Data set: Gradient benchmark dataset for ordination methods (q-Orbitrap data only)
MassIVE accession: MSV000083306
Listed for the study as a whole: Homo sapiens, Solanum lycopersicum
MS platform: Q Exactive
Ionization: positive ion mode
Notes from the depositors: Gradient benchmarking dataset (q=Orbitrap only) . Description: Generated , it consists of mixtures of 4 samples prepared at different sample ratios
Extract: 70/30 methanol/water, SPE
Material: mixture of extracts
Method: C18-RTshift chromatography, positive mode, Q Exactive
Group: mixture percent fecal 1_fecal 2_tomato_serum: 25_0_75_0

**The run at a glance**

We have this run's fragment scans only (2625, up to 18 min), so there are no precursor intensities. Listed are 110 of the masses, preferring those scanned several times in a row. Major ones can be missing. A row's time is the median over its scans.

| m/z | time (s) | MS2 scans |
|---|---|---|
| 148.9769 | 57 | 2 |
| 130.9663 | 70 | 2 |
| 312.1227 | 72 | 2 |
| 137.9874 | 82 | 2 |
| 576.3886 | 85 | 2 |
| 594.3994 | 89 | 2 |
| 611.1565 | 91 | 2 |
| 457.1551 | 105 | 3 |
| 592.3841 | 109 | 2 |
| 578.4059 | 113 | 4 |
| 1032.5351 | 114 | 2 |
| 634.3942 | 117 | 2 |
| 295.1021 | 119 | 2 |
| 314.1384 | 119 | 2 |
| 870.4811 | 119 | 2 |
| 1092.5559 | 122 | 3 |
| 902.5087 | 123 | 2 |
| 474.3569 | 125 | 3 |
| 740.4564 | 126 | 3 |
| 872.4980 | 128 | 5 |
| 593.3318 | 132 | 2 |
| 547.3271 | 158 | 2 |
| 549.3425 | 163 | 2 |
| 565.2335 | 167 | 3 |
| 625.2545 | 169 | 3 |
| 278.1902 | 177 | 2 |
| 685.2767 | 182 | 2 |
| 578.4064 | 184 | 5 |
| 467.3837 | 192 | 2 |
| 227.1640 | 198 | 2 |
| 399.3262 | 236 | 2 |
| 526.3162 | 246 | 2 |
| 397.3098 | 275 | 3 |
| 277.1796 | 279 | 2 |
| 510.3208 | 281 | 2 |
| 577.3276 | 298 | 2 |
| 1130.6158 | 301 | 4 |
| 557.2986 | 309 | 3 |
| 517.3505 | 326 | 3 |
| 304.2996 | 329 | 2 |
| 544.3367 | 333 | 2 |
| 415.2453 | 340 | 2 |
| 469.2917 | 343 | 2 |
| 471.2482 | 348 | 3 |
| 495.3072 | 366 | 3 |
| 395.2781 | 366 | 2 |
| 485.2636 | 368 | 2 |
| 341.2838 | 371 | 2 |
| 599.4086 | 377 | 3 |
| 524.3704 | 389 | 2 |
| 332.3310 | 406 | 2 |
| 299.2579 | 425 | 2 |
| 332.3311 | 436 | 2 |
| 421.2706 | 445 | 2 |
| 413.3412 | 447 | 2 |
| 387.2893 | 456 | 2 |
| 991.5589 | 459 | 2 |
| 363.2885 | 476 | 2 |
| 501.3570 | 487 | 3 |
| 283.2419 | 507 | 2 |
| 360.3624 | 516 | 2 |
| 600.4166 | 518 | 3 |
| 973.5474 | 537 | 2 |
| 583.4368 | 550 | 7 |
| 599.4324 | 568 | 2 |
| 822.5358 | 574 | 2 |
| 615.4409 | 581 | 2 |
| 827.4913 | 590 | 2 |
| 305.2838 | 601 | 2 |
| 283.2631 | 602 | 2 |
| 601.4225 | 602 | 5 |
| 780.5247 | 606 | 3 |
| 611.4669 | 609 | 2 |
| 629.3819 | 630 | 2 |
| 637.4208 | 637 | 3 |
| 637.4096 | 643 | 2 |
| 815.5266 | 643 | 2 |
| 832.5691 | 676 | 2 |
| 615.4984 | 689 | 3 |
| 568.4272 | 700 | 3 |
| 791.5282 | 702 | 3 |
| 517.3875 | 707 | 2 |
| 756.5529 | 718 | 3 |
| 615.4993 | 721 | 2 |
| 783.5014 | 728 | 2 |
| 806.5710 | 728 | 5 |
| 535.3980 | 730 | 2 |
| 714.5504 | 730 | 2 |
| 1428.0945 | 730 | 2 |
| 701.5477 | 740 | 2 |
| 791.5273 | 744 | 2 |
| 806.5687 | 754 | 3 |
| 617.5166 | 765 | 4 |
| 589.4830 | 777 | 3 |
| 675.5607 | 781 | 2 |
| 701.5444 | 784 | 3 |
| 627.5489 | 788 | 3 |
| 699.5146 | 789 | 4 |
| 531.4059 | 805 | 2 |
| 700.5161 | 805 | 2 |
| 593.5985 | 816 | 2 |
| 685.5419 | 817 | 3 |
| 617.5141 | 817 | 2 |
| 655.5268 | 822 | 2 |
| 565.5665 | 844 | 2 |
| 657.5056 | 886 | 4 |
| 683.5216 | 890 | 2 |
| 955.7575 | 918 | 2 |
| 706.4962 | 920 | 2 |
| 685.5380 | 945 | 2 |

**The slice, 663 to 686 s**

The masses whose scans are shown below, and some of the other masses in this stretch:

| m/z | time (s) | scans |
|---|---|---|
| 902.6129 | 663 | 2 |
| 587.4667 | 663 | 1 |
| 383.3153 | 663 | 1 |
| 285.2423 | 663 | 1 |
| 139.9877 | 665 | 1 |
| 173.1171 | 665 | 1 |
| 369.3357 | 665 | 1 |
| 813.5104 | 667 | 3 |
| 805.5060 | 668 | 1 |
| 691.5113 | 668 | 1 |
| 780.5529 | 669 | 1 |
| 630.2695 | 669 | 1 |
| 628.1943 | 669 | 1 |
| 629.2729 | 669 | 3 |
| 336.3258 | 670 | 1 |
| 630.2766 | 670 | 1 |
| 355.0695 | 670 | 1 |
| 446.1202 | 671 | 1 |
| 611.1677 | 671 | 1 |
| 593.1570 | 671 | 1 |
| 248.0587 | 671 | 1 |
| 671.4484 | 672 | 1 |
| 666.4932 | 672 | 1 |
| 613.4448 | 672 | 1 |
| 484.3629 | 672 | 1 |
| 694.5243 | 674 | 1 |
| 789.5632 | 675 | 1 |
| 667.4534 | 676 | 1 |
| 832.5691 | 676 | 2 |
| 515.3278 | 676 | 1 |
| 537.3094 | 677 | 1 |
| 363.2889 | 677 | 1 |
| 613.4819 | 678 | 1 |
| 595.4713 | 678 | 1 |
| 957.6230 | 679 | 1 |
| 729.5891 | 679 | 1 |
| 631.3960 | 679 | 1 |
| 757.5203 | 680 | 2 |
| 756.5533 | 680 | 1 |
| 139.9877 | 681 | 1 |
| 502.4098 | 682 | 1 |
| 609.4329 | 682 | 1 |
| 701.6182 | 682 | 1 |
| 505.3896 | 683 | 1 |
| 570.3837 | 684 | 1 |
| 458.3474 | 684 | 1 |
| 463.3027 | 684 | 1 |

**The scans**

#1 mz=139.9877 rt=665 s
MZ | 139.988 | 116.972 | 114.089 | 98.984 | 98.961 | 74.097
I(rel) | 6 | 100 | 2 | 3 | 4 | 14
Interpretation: Likely inorganic or metal-containing ion. This scan alone may not settle the call.

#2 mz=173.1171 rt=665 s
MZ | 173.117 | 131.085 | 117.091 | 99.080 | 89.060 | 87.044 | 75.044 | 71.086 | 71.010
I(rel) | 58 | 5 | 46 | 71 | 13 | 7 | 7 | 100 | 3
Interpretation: Composition C9H17O3+; not identified further.
Fragment ions:
  173.117 C9H17O3+ precursor
  117.091 C6H13O2+ (C3H4O lost)
  99.080 C6H11O+ (C3H6O2 lost)
  89.060 C4H9O2+ (C5H8O lost)
  87.044 C4H7O2+ (C5H10O lost)
  75.044 C3H7O2+ (C6H10O lost)
  71.086 C5H11+

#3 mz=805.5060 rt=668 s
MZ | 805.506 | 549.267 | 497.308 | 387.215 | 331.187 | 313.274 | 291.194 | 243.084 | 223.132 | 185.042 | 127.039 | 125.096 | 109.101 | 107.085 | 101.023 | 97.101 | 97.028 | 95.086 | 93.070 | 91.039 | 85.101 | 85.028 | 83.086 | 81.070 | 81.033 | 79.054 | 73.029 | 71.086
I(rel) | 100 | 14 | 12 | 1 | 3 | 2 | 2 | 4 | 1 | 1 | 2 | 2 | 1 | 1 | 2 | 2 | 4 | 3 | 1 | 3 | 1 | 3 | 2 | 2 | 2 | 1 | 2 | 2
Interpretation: Likely formula C43H74O12 ([M+Na]+, ion C43H74NaO12+).
Fragment ions:
  805.506 C43H74NaO12+ precursor
  549.267 C27H42NaO10+
  497.308 C25H46NaO8+
  331.187 C18H28NaO4+
  313.274 C19H37O3+
  291.194 C18H27O3+
  243.084 C9H16NaO6+
  223.132 C13H19O3+
  185.042 C6H10NaO5+
  127.039 C6H7O3+
  125.096 C8H13O+
  109.101 C8H13+
  107.085 C8H11+
  101.023 C4H5O3+
  97.101 C7H13+
  97.028 C5H5O2+
  95.086 C7H11+
  93.070 C7H9+
  91.039 C3H7O3+
  85.101 C6H13+
  85.028 C4H5O2+
  83.086 C6H11+
  81.070 C6H9+
  81.033 C5H5O+
  79.054 C6H7+
  73.029 C3H5O2+
  71.086 C5H11+

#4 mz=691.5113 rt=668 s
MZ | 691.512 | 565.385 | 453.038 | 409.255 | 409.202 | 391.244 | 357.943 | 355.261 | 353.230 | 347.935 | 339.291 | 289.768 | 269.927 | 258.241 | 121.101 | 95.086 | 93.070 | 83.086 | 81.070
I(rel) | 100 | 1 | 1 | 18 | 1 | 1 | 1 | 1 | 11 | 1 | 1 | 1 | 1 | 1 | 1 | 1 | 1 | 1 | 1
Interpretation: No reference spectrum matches. No confident formula. Fragments with one fitting formula: 95.086 C7H11+, 83.086 C6H11+, 81.070 C6H9+.

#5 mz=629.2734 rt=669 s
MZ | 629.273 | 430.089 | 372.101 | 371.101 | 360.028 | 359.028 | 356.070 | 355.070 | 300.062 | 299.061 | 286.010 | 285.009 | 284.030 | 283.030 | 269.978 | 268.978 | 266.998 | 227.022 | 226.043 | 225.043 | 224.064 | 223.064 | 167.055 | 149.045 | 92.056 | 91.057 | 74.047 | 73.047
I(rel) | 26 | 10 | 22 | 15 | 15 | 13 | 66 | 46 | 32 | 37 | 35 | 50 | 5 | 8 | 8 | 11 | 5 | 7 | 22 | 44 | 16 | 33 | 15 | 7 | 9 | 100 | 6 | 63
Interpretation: Likely siloxane background ion.

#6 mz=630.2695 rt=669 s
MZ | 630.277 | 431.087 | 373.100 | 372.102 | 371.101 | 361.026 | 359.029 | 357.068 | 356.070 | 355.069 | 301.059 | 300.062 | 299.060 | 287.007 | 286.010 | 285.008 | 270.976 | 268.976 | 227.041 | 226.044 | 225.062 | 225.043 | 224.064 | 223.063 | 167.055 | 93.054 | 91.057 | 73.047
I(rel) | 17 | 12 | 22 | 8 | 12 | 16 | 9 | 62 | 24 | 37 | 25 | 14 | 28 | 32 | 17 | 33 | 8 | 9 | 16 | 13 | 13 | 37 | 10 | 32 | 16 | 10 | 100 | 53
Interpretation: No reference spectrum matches. No confident formula. Fragments with one fitting formula: 93.054 C3H9O3+.

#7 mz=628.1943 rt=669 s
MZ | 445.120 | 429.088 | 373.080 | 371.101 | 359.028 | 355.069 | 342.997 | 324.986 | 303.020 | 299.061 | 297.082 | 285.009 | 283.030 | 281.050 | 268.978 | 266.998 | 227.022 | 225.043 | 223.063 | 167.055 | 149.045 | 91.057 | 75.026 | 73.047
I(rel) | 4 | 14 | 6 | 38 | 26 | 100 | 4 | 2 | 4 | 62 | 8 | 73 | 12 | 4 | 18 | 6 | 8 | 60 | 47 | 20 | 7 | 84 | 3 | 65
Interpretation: Likely siloxane background ion.

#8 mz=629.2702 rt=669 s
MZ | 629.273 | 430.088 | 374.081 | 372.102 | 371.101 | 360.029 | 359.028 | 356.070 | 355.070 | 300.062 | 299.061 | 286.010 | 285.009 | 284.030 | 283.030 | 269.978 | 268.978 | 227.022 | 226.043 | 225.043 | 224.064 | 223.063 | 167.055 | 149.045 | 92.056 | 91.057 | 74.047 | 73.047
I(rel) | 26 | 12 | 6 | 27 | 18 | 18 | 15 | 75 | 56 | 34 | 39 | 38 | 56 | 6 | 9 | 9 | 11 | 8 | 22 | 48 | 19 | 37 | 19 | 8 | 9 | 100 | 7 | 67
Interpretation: Likely siloxane background ion.

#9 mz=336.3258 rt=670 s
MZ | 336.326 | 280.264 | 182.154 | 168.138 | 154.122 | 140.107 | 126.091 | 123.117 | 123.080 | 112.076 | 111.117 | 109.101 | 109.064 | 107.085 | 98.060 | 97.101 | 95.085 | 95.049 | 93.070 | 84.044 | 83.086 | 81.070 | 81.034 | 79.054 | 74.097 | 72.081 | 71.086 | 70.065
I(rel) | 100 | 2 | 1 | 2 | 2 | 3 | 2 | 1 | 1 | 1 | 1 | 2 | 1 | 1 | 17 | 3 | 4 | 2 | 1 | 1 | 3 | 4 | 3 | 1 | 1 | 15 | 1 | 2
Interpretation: Likely formula C22H41NO ([M+H]+, ion C22H42NO+). This scan alone may not settle the call.
Fragment ions:
  336.326 C22H42NO+ precursor
  280.264 C18H34NO+ (C4H8 lost)
  182.154 C11H20NO+
  168.138 C10H18NO+
  154.122 C9H16NO+
  140.107 C8H14NO+
  126.091 C7H12NO+
  109.101 C8H13+
  109.064 C7H9O+
  98.060 C5H8NO+
  97.101 C7H13+
  95.085 C7H11+
  95.049 C6H7O+
  93.070 C7H9+
  84.044 C4H6NO+
  83.086 C6H11+
  81.070 C6H9+
  81.034 C5H5O+
  79.054 C6H7+
  74.097 C4H12N+
  72.081 C4H10N+
  71.086 C5H11+
  70.065 C4H8N+

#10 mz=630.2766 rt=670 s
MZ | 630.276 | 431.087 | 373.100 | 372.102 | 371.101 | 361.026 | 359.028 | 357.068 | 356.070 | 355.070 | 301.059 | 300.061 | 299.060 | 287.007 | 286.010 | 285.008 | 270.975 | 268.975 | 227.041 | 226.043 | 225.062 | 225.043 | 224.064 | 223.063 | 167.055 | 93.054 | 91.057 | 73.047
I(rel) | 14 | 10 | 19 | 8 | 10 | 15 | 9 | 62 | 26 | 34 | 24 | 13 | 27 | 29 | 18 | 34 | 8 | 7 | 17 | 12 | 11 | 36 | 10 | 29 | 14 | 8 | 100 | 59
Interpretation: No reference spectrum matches. No confident formula. Fragments with one fitting formula: 93.054 C3H9O3+.

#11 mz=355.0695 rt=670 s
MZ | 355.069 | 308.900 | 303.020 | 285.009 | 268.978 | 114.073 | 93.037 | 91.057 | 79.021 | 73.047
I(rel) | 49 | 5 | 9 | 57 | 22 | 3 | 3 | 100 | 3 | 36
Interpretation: Likely siloxane background ion.

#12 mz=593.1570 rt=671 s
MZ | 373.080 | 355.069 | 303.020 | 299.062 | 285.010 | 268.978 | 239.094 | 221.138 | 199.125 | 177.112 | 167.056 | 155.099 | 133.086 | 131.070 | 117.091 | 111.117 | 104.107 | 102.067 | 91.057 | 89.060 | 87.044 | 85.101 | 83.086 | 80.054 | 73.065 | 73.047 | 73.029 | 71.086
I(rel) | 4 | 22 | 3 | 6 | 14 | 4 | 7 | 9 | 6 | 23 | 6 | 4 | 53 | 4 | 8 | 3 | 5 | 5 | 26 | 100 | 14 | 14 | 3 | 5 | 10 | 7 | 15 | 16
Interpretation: Likely siloxane background ion. This scan alone may not settle the call.

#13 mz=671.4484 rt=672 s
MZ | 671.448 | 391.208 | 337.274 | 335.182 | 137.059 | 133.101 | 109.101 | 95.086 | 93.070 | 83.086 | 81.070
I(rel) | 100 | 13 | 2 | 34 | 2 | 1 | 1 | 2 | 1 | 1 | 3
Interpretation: Likely formula C38H64O8 ([M+Na]+, ion C38H64NaO8+).
Fragment ions:
  671.448 C38H64NaO8+ precursor
  391.208 C20H32NaO6+
  337.274 C21H37O3+
  335.182 C17H28NaO5+
  137.059 C8H9O2+
  95.086 C7H11+
  81.070 C6H9+

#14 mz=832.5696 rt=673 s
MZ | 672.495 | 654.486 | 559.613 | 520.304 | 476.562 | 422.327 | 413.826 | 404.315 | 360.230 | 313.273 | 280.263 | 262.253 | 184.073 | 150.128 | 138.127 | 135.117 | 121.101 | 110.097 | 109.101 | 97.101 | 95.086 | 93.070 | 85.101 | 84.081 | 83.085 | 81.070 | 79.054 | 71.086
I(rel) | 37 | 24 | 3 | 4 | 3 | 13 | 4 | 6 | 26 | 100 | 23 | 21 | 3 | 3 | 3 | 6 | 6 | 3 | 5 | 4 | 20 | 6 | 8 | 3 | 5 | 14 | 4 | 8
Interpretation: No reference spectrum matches. No confident formula. Fragments with one fitting formula: 109.101 C8H13+, 95.086 C7H11+, 93.070 C7H9+, 85.101 C6H13+, 83.085 C6H11+, 81.070 C6H9+, 71.086 C5H11+.

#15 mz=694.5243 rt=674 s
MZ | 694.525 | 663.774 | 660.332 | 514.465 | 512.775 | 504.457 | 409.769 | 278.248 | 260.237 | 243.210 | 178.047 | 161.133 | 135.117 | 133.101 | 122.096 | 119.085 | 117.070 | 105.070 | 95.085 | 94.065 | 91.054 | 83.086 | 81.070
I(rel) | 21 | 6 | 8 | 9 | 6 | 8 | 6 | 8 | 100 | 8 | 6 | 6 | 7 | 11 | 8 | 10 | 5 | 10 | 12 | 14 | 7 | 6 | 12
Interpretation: Likely formula C40H71NO8 ([M+H]+, ion C40H72NO8+). Class: Sphingolipids.
Fragment ions:
  694.525 C40H72NO8+ precursor
  278.248 C18H32NO+
  260.237 C18H30N+
  243.210 C18H27+
  161.133 C12H17+
  122.096 C8H12N+
  119.085 C9H11+
  117.070 C9H9+
  105.070 C8H9+
  95.085 C7H11+
  94.065 C6H8N+
  91.054 C7H7+
  83.086 C6H11+
  81.070 C6H9+

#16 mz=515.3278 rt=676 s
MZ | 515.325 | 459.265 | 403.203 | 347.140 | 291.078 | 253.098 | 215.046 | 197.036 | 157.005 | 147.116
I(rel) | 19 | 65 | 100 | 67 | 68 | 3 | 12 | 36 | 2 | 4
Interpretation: Likely formula C31H47O4P ([M+H]+, ion C31H48O4P+).
Fragment ions:
  515.325 C31H48O4P+ precursor
  459.265 C27H40O4P+ (C4H8 lost)
  403.203 C23H32O4P+
  347.140 C19H24O4P+
  291.078 C15H16O4P+
  215.046 C9H12O4P+
  197.036 C9H10O3P+

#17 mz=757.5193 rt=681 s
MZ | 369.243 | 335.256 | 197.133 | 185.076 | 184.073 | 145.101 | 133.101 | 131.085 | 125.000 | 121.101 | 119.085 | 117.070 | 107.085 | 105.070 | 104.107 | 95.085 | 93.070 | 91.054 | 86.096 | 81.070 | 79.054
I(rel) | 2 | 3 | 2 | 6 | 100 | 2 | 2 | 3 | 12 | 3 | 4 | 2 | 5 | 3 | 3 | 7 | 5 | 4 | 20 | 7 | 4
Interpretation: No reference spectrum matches. No confident formula. Fragments with one fitting formula: 107.085 C8H11+, 95.085 C7H11+, 86.096 C5H12N+, 81.070 C6H9+.

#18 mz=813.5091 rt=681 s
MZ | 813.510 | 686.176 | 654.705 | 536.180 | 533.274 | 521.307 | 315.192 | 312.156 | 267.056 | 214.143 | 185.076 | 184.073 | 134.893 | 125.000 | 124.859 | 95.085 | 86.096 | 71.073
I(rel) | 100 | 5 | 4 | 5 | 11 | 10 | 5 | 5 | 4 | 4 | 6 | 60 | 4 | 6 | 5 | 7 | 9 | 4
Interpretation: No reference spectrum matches. No confident formula. Fragments with one fitting formula: 95.085 C7H11+, 86.096 C5H12N+.

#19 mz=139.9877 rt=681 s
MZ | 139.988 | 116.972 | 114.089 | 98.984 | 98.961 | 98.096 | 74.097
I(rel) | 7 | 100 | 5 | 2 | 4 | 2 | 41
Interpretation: Likely inorganic or metal-containing ion. This scan alone may not settle the call.

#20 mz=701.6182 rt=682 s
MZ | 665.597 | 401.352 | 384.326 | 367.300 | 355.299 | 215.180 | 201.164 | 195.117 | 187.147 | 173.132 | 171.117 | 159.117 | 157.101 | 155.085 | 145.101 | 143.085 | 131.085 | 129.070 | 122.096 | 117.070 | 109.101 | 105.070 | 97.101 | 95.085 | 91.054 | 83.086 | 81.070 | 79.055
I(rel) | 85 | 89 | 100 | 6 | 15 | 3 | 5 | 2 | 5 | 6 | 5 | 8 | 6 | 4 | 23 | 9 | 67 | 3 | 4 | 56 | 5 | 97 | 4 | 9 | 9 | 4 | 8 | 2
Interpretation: Tentative composition C44H81N2O4+. Class: Fatty Acyls.
Possible structures for C44H80N2O4 [M+H]+ (probability):
  CCCCCCC(O)CCCCCCCCCCC(=O)NCc1cccc(CNC(=O)CCCCCCCCCCC(O)CCCCCC)c1, p=0.48
  other, p=0.52
Fragment ions:
  665.597 C44H77N2O2+ (2 H2O lost)
  401.352 C26H45N2O+
  384.326 C26H42NO+
  367.300 C26H39O+
  355.299 C25H39O+
  201.164 C15H21+
  187.147 C14H19+
  173.132 C13H17+
  171.117 C13H15+
  159.117 C12H15+
  157.101 C12H13+
  145.101 C11H13+
  143.085 C11H11+
  131.085 C10H11+
  117.070 C9H9+
  109.101 C8H13+
  105.070 C8H9+
  95.085 C7H11+
  91.054 C7H7+
  83.086 C6H11+
  81.070 C6H9+

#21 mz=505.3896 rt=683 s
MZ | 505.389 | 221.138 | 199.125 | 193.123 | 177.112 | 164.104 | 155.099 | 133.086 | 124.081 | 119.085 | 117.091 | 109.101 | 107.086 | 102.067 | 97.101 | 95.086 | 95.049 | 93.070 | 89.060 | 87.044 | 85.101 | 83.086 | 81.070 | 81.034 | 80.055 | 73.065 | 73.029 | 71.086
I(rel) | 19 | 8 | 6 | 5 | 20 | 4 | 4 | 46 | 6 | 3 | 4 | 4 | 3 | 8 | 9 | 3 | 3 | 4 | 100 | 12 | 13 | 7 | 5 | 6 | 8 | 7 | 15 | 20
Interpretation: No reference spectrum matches. No confident formula. Fragments with one fitting formula: 97.101 C7H13+, 89.060 C4H9O2+, 87.044 C4H7O2+, 85.101 C6H13+, 83.086 C6H11+, 81.034 C5H5O+, 73.065 C4H9O+, 73.029 C3H5O2+, 71.086 C5H11+. Often a marker: 89.060 (polyethylene glycol unit); isomers are possible.

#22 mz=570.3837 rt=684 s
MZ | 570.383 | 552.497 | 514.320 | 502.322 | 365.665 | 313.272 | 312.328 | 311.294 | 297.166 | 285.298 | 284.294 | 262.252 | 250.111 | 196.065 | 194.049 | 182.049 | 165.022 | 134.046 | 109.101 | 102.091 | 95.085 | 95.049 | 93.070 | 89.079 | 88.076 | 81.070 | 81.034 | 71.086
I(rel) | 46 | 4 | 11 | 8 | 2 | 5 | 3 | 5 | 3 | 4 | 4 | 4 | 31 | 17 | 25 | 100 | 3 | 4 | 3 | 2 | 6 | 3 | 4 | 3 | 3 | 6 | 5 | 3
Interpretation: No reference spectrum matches. No confident formula. Precursor loses C4H8 to 514.320. Fragments with one fitting formula: 95.085 C7H11+, 81.070 C6H9+, 81.034 C5H5O+.

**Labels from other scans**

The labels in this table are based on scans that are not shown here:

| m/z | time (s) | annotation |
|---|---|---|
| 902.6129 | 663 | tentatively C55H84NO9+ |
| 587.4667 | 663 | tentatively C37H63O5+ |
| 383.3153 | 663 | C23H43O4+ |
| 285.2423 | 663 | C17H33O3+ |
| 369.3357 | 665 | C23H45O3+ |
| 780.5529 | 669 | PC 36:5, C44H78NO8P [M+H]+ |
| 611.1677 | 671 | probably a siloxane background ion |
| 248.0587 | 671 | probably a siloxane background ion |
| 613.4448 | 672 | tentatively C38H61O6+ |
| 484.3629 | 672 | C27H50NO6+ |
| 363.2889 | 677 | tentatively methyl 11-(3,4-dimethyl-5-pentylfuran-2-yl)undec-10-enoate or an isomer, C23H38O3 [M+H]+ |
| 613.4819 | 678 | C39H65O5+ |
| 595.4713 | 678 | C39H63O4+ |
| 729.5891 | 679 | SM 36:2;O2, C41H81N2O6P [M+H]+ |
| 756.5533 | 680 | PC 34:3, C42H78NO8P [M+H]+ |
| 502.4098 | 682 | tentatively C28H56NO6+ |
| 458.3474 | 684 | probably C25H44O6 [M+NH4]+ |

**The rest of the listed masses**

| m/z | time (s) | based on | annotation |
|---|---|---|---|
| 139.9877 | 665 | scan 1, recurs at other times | probably an inorganic or metal-containing ion (perhaps background, or a peak's tail) |
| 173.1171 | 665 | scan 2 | C9H17O3+ |
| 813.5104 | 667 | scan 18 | unlabelled |
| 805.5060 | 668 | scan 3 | probably C43H74O12 [M+Na]+ |
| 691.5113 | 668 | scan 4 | unlabelled |
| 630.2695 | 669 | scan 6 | unlabelled |
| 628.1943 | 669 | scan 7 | probably a siloxane background ion |
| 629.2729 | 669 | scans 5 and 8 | probably a siloxane background ion |
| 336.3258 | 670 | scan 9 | probably C22H41NO [M+H]+ |
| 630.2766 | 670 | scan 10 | unlabelled |
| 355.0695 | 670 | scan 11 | probably a siloxane background ion |
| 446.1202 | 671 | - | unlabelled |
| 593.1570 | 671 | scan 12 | probably a siloxane background ion |
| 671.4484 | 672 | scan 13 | probably C38H64O8 [M+Na]+ |
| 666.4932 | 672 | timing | probably [M+NH4]+ of the molecule that gives 671.4484 (C38H64O8) |
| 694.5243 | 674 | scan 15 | probably C40H71NO8 [M+H]+ |
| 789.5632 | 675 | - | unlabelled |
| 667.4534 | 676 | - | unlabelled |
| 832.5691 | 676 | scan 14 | unlabelled |
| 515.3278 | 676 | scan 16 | probably C31H47O4P [M+H]+ |
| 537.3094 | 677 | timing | probably [M+Na]+ of the molecule that gives 515.3278 (C31H47O4P) |
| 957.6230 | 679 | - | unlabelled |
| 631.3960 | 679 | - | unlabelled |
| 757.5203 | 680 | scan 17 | unlabelled |
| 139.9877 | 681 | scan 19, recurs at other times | probably an inorganic or metal-containing ion (perhaps background, or a peak's tail) |
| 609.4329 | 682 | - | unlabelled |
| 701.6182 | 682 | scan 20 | tentatively C44H81N2O4+ |
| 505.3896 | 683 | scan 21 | unlabelled |
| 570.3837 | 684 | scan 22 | unlabelled |
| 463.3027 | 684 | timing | probably [M+Na]+ of the molecule that gives 458.3474 (C25H44O6) |

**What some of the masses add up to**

- At 672 s, 2 masses probably come from one molecule, C38H64O8: 671.4484 [M+Na]+ and 666.4932 [M+NH4]+.
- At 676 s, 2 masses probably come from one molecule, C31H47O4P: 515.3278 [M+H]+ and 537.3094 [M+Na]+.
- At 684 s, 2 masses probably come from one molecule, C25H44O6: 458.3474 [M+NH4]+ and 463.3027 [M+Na]+.